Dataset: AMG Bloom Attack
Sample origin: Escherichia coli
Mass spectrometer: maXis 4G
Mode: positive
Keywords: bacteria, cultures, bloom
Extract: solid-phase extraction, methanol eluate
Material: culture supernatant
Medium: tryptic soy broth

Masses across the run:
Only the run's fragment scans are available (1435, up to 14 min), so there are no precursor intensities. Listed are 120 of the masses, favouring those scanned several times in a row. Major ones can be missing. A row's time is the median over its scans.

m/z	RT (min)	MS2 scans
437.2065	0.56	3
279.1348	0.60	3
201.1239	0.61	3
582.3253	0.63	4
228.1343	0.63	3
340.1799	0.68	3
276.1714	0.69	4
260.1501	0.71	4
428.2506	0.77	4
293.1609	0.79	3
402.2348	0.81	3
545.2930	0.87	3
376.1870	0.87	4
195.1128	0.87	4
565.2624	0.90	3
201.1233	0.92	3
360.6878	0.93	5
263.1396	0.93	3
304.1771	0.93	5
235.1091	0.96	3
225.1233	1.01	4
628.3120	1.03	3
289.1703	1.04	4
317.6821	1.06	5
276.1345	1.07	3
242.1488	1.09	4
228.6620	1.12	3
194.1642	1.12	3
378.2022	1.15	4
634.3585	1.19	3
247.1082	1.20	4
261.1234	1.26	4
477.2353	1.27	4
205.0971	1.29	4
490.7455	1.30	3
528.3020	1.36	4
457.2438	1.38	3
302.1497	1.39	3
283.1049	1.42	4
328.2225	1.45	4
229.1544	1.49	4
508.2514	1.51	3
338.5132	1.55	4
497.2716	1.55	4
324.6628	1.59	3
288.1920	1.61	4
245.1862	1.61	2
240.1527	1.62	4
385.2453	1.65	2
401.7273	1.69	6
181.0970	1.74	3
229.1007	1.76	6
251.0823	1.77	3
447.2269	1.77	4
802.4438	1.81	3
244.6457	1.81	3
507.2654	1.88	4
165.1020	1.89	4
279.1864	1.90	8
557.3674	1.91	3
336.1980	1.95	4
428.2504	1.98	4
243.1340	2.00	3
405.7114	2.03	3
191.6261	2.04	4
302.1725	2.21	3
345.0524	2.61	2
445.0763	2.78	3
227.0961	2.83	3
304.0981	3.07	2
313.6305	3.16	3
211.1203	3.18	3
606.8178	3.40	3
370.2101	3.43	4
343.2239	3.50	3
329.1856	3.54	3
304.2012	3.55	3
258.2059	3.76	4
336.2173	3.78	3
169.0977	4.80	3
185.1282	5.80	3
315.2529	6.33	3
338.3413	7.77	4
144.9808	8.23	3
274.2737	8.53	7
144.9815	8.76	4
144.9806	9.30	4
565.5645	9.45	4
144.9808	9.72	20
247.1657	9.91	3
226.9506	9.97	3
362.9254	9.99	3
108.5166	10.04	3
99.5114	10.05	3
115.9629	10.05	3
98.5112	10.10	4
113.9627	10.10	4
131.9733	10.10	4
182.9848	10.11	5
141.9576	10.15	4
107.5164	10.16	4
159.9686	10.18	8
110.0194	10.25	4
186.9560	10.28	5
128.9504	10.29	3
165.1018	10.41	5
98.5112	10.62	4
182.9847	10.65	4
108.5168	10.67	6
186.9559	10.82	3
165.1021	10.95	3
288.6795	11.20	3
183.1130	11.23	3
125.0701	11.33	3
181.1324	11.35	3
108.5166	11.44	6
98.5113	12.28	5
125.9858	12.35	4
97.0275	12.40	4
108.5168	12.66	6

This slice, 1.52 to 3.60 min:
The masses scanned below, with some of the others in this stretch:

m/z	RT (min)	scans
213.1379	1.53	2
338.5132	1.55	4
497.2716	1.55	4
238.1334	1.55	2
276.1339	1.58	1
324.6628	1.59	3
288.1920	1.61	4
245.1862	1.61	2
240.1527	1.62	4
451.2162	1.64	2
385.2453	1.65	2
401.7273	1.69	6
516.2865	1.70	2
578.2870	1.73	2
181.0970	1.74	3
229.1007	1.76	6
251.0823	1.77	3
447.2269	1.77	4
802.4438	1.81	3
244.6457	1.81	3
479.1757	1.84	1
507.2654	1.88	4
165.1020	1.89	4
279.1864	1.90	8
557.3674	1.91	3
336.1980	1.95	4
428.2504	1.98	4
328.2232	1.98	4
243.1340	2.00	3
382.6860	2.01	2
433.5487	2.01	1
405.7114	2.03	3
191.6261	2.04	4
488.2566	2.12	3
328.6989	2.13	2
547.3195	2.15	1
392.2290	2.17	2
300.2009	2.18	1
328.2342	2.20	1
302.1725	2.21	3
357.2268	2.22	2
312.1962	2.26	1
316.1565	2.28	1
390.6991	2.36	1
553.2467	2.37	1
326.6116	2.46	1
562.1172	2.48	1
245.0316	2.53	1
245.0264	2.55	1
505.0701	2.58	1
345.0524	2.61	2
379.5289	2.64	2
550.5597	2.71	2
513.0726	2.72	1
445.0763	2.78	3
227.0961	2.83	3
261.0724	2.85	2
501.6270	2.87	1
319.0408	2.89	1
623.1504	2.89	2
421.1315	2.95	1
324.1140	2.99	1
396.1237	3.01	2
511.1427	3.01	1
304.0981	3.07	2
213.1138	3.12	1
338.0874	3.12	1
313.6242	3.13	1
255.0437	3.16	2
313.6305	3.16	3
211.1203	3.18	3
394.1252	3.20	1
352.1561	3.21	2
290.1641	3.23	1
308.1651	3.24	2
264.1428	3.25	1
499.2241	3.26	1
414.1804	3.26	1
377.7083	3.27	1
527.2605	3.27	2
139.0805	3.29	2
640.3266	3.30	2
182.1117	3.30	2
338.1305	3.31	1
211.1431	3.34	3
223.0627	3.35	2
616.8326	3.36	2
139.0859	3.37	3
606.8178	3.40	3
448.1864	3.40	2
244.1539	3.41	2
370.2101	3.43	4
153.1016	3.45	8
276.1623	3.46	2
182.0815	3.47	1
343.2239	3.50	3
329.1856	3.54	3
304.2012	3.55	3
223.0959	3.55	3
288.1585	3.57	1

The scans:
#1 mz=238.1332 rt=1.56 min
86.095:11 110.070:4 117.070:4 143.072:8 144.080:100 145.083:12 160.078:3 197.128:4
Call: Formula candidates: C15H16N3+, score 0.73. If right, neutral C15H15N3, [M+H]+. Under C15H16N3+: fragments: 144.080 C10H10N+, 117.070 C9H9+, 110.070 C5H8N3+.

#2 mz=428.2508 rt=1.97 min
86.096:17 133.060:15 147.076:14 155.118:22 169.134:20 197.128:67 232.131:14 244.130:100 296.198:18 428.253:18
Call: C19H34N5O6+; most likely C19H33N5O6 as [M+H]+. No structure assigned. Estimated probability 0.81.
Peak assignments:
86.096 = C5H12N+
133.060 = C4H9N2O3+
147.076 = C5H11N2O3+
155.118 = C8H15N2O+
197.128 = C10H17N2O2+
232.131 = C14H18NO2+ loss of C5H16N4O4

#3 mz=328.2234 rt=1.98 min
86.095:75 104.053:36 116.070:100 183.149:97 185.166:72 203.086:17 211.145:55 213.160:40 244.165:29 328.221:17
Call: C16H30N3O4+; most likely C16H29N3O4 as [M+H]+. No structure assigned. Estimated probability 0.96. Likely class: Carboxylic acids and derivatives.
Ranked candidates for C16H29N3O4 [M+H]+:
Val-Leu-Pro, CC(C)CC(NC(=O)C(N)C(C)C)C(=O)N1CCCC1C(=O)O: 0.29
Val-Ile-Pro, CCC(C)C(NC(=O)C(N)C(C)C)C(=O)N1CCCC1C(=O)O: 0.15
Ile-Val-Pro, CCC(C)C(N)C(=O)NC(C(=O)N1CCCC1C(=O)O)C(C)C: 0.03
Leu-Val-Pro, CC(C)CC(N)C(=O)NC(C(=O)N1CCCC1C(=O)O)C(C)C: 0.03
not listed: 0.50
Peak assignments:
86.095 = C5H12N+
116.070 = C5H10NO2+
183.149 = C10H19N2O+ loss of C6H11NO3
185.166 = C10H21N2O+ loss of C6H9NO3
211.145 = C11H19N2O2+ loss of C5H11NO2
213.160 = C11H21N2O2+ loss of C5H9NO2
244.165 = C11H22N3O3+ loss of C5H8O
328.221 = C16H30N3O4+ (precursor)

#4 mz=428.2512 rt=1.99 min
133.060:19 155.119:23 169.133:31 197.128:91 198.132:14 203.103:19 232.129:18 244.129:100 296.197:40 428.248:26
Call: C19H34N5O6+; most likely C19H33N5O6 as [M+H]+. No structure assigned. Estimated probability 0.80.
Peak assignments:
133.060 = C4H9N2O3+
169.133 = C9H17N2O+
197.128 = C10H17N2O2+
203.103 = C8H15N2O4+
428.248 = C19H34N5O6+ (precursor)

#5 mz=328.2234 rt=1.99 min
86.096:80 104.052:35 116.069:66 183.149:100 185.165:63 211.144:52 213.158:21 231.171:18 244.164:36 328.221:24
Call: C16H30N3O4+; most likely C16H29N3O4 as [M+H]+. No structure assigned. Estimated probability 0.95. Likely class: Carboxylic acids and derivatives.
Ranked candidates for C16H29N3O4 [M+H]+:
Val-Leu-Pro, CC(C)CC(NC(=O)C(N)C(C)C)C(=O)N1CCCC1C(=O)O: 0.29
Val-Ile-Pro, CCC(C)C(NC(=O)C(N)C(C)C)C(=O)N1CCCC1C(=O)O: 0.15
Ile-Val-Pro, CCC(C)C(N)C(=O)NC(C(=O)N1CCCC1C(=O)O)C(C)C: 0.03
Leu-Val-Pro, CC(C)CC(N)C(=O)NC(C(=O)N1CCCC1C(=O)O)C(C)C: 0.03
not listed: 0.50
Peak assignments:
86.096 = C5H12N+
116.069 = C5H10NO2+
183.149 = C10H19N2O+ loss of C6H11NO3
185.165 = C10H21N2O+ loss of C6H9NO3
211.144 = C11H19N2O2+ loss of C5H11NO2
213.158 = C11H21N2O2+ loss of C5H9NO2
244.164 = C11H22N3O3+ loss of C5H8O
328.221 = C16H30N3O4+ (precursor)

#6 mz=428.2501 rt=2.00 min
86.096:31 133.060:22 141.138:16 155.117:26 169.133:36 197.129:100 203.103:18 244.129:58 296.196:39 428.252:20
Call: C19H34N5O6+; most likely C19H33N5O6 as [M+H]+. No structure assigned. Estimated probability 0.80.
Peak assignments:
86.096 = C5H12N+
133.060 = C4H9N2O3+
141.138 = C8H17N2+
155.117 = C8H15N2O+
169.133 = C9H17N2O+
197.129 = C10H17N2O2+
203.103 = C8H15N2O4+
244.129 = C10H18N3O4+ loss of C9H16N2O2
296.196 = C15H26N3O3+ loss of C4H8N2O3
428.252 = C19H34N5O6+ (precursor)

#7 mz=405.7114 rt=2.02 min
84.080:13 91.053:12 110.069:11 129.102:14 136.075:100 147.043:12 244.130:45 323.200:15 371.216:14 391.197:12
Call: Fragments with one fitting formula: 84.080 C5H10N+.

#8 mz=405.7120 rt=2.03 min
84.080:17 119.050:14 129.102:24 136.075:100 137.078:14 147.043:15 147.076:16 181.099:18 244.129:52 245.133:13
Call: Fragments with one fitting formula: 84.080 C5H10N+.

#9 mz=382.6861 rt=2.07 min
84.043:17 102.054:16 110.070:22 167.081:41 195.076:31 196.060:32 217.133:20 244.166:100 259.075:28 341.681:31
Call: Fragments with one fitting formula: 102.054 C4H8NO2+.

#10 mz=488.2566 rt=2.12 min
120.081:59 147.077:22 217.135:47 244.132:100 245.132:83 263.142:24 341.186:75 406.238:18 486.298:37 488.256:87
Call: No annotation.

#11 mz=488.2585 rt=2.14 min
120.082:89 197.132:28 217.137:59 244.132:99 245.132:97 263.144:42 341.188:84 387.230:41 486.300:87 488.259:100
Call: No confident match or formula.

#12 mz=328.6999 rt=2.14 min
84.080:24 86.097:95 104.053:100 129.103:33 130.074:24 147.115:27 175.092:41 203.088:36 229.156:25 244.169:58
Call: Fragments with one fitting formula: 86.097 C5H12N+, 84.080 C5H10N+.

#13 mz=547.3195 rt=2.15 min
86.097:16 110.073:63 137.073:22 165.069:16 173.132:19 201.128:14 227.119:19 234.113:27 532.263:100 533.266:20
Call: Fragments with one fitting formula: 173.132 C13H17+, 86.097 C5H12N+.

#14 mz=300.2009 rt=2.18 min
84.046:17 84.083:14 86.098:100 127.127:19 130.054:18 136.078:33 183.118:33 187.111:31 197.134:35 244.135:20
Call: Best ion formula, uncertain: C13H26N5O3+. The call may need more than this one scan. Much of the strong signal is not assigned to this ion.

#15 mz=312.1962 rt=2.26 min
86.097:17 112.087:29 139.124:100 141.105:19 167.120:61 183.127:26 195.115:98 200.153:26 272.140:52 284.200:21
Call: Precursor loses CO to 284.200. Fragments with one fitting formula: 86.097 C5H12N+.

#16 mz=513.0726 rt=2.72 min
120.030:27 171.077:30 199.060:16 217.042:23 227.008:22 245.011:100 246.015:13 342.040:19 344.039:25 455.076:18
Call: No annotation.

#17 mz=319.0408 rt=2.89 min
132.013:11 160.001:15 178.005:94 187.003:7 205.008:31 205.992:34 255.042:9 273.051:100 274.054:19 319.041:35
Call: No annotation.

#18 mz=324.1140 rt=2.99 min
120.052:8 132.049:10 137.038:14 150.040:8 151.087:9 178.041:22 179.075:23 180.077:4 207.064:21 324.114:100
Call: Unassigned.

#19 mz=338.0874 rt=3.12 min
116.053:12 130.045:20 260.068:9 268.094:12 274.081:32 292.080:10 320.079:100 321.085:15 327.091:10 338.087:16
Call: Formula candidates: C10H21NNaO8S+, score 0.25.

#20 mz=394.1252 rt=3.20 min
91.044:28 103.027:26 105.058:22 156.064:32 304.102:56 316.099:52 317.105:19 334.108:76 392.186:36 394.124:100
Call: Formula candidates: C14H24N3O8S+, score 0.09.

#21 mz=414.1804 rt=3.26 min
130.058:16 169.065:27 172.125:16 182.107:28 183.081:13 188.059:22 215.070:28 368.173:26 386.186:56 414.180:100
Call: Precursor loses CH2O2 to 368.173.

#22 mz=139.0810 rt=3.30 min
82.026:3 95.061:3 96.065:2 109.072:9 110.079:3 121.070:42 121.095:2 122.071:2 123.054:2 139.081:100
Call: Precursor loses H2O to 121.070.

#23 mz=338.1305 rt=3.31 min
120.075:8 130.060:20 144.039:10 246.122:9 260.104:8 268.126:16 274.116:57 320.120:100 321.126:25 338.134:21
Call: Precursor loses H2O to 320.120.

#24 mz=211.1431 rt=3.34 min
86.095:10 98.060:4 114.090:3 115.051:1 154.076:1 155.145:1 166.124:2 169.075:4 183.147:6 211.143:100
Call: [M+H]+ of C11H18N2O2; a weak lead is Cyclo(proline-leucine), CC(C)CC1NC(=O)C2CCCN2C1=O or something close to it. Estimated probability 0.63. Likely class: Carboxylic acids and derivatives.
Ranked candidates for C11H18N2O2 [M+H]+:
Cyclo(proline-leucine), CC(C)CC1NC(=O)C2CCCN2C1=O: 0.34
CCCCC1NC(=O)C2CCCN2C1=O: 0.09
not listed: 0.57
Peak assignments:
86.095 = C5H12N+ loss of C6H7NO2
98.060 = C5H8NO+ loss of C6H11NO
114.090 = C6H12NO+ loss of C5H7NO
183.147 = C10H19N2O+ loss of CO
211.143 = C11H19N2O2+ (precursor)

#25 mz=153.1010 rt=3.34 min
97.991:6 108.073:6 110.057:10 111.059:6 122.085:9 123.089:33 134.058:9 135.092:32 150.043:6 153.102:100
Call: Composition C8H13N2O+; not identified further. A better scan would help confirm this.

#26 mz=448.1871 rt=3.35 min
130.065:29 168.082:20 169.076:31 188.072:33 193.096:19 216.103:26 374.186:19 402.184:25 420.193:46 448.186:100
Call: Best ion formula, uncertain: C25H26N3O5+. Estimated probability 0.82.
Peak assignments:
130.065 = C9H8N+
169.076 = C11H9N2+
193.096 = C10H13N2O2+
374.186 = C23H24N3O2+ loss of C2H2O3
420.193 = C24H26N3O4+ loss of CO
448.186 = C25H26N3O5+ (precursor)

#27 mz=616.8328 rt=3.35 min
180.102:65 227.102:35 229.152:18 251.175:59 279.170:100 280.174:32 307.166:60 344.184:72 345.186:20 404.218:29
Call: Not annotated.

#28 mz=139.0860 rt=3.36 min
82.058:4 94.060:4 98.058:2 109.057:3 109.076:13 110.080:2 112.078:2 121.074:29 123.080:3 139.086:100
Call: C7H11N2O+; most likely C7H10N2O as [M+H]+. No structure assigned. A better scan would help confirm this. Estimated probability 0.86.
Ranked candidates for C7H10N2O [M+H]+:
3-(2-methyl-1H-imidazol-5-yl)prop-2-en-1-ol, Cc1ncc(C=CCO)[nH]1: 0.34
4,4a,5,8-tetrahydro-2H-pyrido[2,3-d][1,3]oxazine, C1=CNC2=NCOCC2C1: 0.06
(5,6-dimethylpyrimidin-4-yl)methanol, Cc1ncnc(CO)c1C: 0.04
not listed: 0.56
Peak assignments:
98.058 = C5H8NO+ loss of C2H3N
109.076 = C6H9N2+ loss of CH2O
121.074 = C7H9N2+ loss of H2O
139.086 = C7H11N2O+ (precursor)

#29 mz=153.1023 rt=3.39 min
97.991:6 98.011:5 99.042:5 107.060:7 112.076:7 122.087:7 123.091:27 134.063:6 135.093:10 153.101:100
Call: C8H13N2O+; most likely C8H12N2O as [M+H]+. No structure assigned.

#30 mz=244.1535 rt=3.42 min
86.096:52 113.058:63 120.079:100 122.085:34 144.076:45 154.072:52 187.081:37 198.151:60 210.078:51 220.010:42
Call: Best ion formula, uncertain: C12H22NO4+.

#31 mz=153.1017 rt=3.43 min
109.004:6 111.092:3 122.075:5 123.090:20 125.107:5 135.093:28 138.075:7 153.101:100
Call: Composition C8H13N2O+; not identified further. A better scan would help confirm this.

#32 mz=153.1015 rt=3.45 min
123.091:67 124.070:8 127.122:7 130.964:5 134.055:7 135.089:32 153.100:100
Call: C8H13N2O+; most likely C8H12N2O as [M+H]+. No structure assigned. A better scan would help confirm this. Estimated probability 0.87.
Ranked candidates for C8H12N2O [M+H]+:
CCc1cncc(CCO)n1 (in silico): 0.09
Cc1cnc(CCO)c(C)n1 (in silico): 0.03
CCc1cnc(CCO)cn1 (in silico): 0.03
not listed: 0.85
Peak assignments:
123.091 = C7H11N2+ loss of CH2O
135.089 = C8H11N2+ loss of H2O
153.100 = C8H13N2O+ (precursor)

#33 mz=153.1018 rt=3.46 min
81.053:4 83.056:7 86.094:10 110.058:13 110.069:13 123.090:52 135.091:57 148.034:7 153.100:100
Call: Best ion formula, uncertain: C8H13N2O+. Estimated probability 0.53.
Peak assignments:
110.058 = C6H8NO+ loss of C2H5N
123.090 = C7H11N2+ loss of CH2O
135.091 = C8H11N2+ loss of H2O
153.100 = C8H13N2O+ (precursor)

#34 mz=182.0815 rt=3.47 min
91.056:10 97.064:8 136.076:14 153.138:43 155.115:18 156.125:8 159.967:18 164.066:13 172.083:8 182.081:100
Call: C9H12NO3+; most likely C9H11NO3 as [M+H]+. No structure assigned.

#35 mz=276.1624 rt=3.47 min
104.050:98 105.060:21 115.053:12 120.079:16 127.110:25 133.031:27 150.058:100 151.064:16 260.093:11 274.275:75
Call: Likely Met-C8:0, CCCCCCCC(=O)NC(CCSC)C(=O)O or a close isomer (C13H25NO3S, [M+H]+). Estimated probability 0.75. Likely class: Carboxylic acids and derivatives.
Ranked candidates for C13H25NO3S [M+H]+:
Met-C8:0, CCCCCCCC(=O)NC(CCSC)C(=O)O: 0.43
not listed: 0.57
Peak assignments:
104.050 = C7H6N+
115.053 = C9H7+
120.079 = C8H10N+
127.110 = C8H15O+ loss of C5H11NO2S
133.031 = C5H9O2S+ loss of C8H17NO
150.058 = C5H12NO2S+ loss of C8H14O

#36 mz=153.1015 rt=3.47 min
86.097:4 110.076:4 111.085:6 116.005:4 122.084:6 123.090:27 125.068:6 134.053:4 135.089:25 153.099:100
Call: Precursor loses C2H4 to 125.068, CH2O to 123.090. Fragments with one fitting formula: 86.097 C5H12N+.

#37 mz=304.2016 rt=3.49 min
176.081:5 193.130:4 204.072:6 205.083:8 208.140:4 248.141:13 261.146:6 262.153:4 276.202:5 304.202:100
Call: Best ion formula, uncertain: C17H26N3O2+. A better scan would help confirm this.

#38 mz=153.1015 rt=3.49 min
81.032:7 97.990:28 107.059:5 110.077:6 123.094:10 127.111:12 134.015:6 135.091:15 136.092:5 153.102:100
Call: Best ion formula, uncertain: C8H13N2O+. A better scan would help confirm this.

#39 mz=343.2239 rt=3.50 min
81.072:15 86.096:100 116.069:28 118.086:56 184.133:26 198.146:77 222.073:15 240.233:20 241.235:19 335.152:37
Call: Best ion formula, uncertain: C17H31N2O5+. A better scan would help confirm this. Estimated probability 0.85.
Peak assignments:
86.096 = C5H12N+
116.069 = C5H10NO2+
118.086 = C5H12NO2+
184.133 = C10H18NO2+ loss of C7H13NO3
198.146 = C11H20NO2+ loss of C6H11NO3
240.233 = C15H30NO+ loss of C2HNO4

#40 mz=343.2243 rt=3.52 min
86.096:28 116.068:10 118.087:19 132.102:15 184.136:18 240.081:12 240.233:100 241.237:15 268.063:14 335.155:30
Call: Best ion formula, uncertain: C17H31N2O5+. A better scan would help confirm this. Estimated probability 0.85.
Peak assignments:
86.096 = C5H12N+
132.102 = C6H14NO2+
240.233 = C15H30NO+ loss of C2HNO4

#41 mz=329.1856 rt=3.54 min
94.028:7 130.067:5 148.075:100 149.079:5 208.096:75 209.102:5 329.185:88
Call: Best ion formula, uncertain: C19H25N2O3+. Estimated probability 0.67.
Peak assignments:
94.028 = C5H4NO+
148.075 = C9H10NO+ loss of C10H15NO2
208.096 = C11H14NO3+ loss of C8H11N
329.185 = C19H25N2O3+ (precursor)

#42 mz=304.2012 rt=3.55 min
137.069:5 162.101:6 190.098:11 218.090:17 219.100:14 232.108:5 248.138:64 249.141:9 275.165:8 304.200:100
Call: C17H26N3O2+; most likely C17H25N3O2 as [M+H]+. No structure assigned. Estimated probability 0.83.
Peak assignments:
137.069 = C7H9N2O+ loss of C10H17NO
162.101 = C9H12N3+ loss of C8H14O2
218.090 = C11H12N3O2+ loss of C6H14
232.108 = C12H14N3O2+ loss of C5H12
248.138 = C13H18N3O2+ loss of C4H8
304.200 = C17H26N3O2+ (precursor)

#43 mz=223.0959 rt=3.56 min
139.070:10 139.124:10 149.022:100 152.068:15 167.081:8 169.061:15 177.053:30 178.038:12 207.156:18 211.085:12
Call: C12H15O4+; most likely C12H14O4 as [M+H]+. No structure assigned. Estimated probability 0.89.
Ranked candidates for C12H14O4 [M+H]+:
Diethyl phthalate, CCOC(=O)c1ccccc1C(=O)OCC: 0.43
Monobutyl phthalate, CCCCOC(=O)c1ccccc1C(=O)O: 0.04
not listed: 0.53
Peak assignments:
149.022 = C8H5O3+ loss of C4H10O
177.053 = C10H9O3+ loss of C2H6O

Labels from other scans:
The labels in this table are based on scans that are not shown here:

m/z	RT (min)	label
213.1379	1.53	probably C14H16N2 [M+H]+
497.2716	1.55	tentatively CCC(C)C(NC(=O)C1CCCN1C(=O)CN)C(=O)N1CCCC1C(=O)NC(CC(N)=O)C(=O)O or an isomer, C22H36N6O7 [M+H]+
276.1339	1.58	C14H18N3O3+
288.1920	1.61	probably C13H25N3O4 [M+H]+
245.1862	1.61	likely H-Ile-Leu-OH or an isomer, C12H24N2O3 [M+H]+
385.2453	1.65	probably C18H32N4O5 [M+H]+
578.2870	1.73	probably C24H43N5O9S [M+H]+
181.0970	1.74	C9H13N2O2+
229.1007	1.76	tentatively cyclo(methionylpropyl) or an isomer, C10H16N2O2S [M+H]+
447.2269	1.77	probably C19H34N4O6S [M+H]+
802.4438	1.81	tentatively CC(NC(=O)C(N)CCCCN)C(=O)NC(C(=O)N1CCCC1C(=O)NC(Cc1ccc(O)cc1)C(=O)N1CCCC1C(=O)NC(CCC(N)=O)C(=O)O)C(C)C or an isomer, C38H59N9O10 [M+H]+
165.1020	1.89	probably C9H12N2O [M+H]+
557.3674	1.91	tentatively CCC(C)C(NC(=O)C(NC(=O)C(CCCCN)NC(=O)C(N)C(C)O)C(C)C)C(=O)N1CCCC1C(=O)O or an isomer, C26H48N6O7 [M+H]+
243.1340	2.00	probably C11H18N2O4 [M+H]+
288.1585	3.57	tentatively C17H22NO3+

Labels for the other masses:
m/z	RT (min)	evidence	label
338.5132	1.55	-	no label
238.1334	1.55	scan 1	no label
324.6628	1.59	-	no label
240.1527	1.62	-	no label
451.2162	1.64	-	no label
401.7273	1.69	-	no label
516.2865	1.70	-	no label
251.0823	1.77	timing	probably [M+Na]+ of the molecule that gives 229.1007 (tentatively cyclo(methionylpropyl) or an isomer)
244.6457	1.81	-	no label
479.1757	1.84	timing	probably [2M+Na]+ of the molecule that gives 229.1007 (tentatively cyclo(methionylpropyl) or an isomer)
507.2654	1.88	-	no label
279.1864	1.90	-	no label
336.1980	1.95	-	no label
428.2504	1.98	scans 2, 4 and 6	probably C19H33N5O6 [M+H]+
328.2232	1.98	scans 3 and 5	probably C16H29N3O4 [M+H]+
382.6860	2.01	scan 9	no label
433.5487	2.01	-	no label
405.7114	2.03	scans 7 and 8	no label
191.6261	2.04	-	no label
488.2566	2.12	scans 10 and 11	no label
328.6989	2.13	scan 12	no label
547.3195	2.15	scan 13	no label
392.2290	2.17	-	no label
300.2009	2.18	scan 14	tentatively C13H26N5O3+ (the spectrum may be mixed)
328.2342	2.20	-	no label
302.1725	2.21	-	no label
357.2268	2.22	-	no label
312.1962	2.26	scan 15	no label
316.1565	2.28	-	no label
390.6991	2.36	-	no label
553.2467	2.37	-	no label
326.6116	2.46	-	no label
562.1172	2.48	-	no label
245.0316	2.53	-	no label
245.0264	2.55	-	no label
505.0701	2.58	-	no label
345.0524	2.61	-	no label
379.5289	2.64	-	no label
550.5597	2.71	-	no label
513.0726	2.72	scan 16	no label
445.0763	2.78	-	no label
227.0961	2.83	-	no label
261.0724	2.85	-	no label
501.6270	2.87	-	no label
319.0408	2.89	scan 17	no label
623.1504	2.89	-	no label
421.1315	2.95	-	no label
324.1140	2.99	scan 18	no label
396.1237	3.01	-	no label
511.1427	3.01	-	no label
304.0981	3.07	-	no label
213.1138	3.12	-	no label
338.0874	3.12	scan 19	no label
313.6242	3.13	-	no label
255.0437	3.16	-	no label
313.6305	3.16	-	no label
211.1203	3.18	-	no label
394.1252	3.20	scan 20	no label
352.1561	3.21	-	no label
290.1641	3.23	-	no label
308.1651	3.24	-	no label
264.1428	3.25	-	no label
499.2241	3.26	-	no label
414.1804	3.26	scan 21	no label
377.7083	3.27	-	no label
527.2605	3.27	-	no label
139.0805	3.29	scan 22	no label
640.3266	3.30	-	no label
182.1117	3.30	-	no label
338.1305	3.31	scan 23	no label
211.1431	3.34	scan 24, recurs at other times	tentatively Cyclo(proline-leucine) or an isomer, C11H18N2O2 [M+H]+ (perhaps background, or a peak's tail)
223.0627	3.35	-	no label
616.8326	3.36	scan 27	no label
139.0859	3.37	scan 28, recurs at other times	probably C7H10N2O [M+H]+ (perhaps background, or a peak's tail)
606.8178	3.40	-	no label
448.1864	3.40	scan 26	tentatively C25H26N3O5+
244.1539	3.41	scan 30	tentatively C12H22NO4+
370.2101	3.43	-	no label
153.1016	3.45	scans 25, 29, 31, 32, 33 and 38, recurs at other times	probably C8H12N2O [M+H]+ (perhaps background, or a peak's tail)
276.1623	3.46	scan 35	likely Met-C8:0 or an isomer, C13H25NO3S [M+H]+
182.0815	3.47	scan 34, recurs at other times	probably C9H11NO3 [M+H]+ (perhaps background, or a peak's tail)
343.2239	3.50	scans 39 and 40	tentatively C17H31N2O5+
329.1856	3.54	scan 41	tentatively C19H25N2O3+
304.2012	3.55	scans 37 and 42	probably C17H25N3O2 [M+H]+
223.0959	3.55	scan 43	probably C12H14O4 [M+H]+

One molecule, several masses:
- At 1.76 min, 3 masses probably come from one molecule, tentatively cyclo(methionylpropyl) or an isomer (C10H16N2O2S): 229.1007 [M+H]+, 251.0823 [M+Na]+ and 479.1757 [2M+Na]+.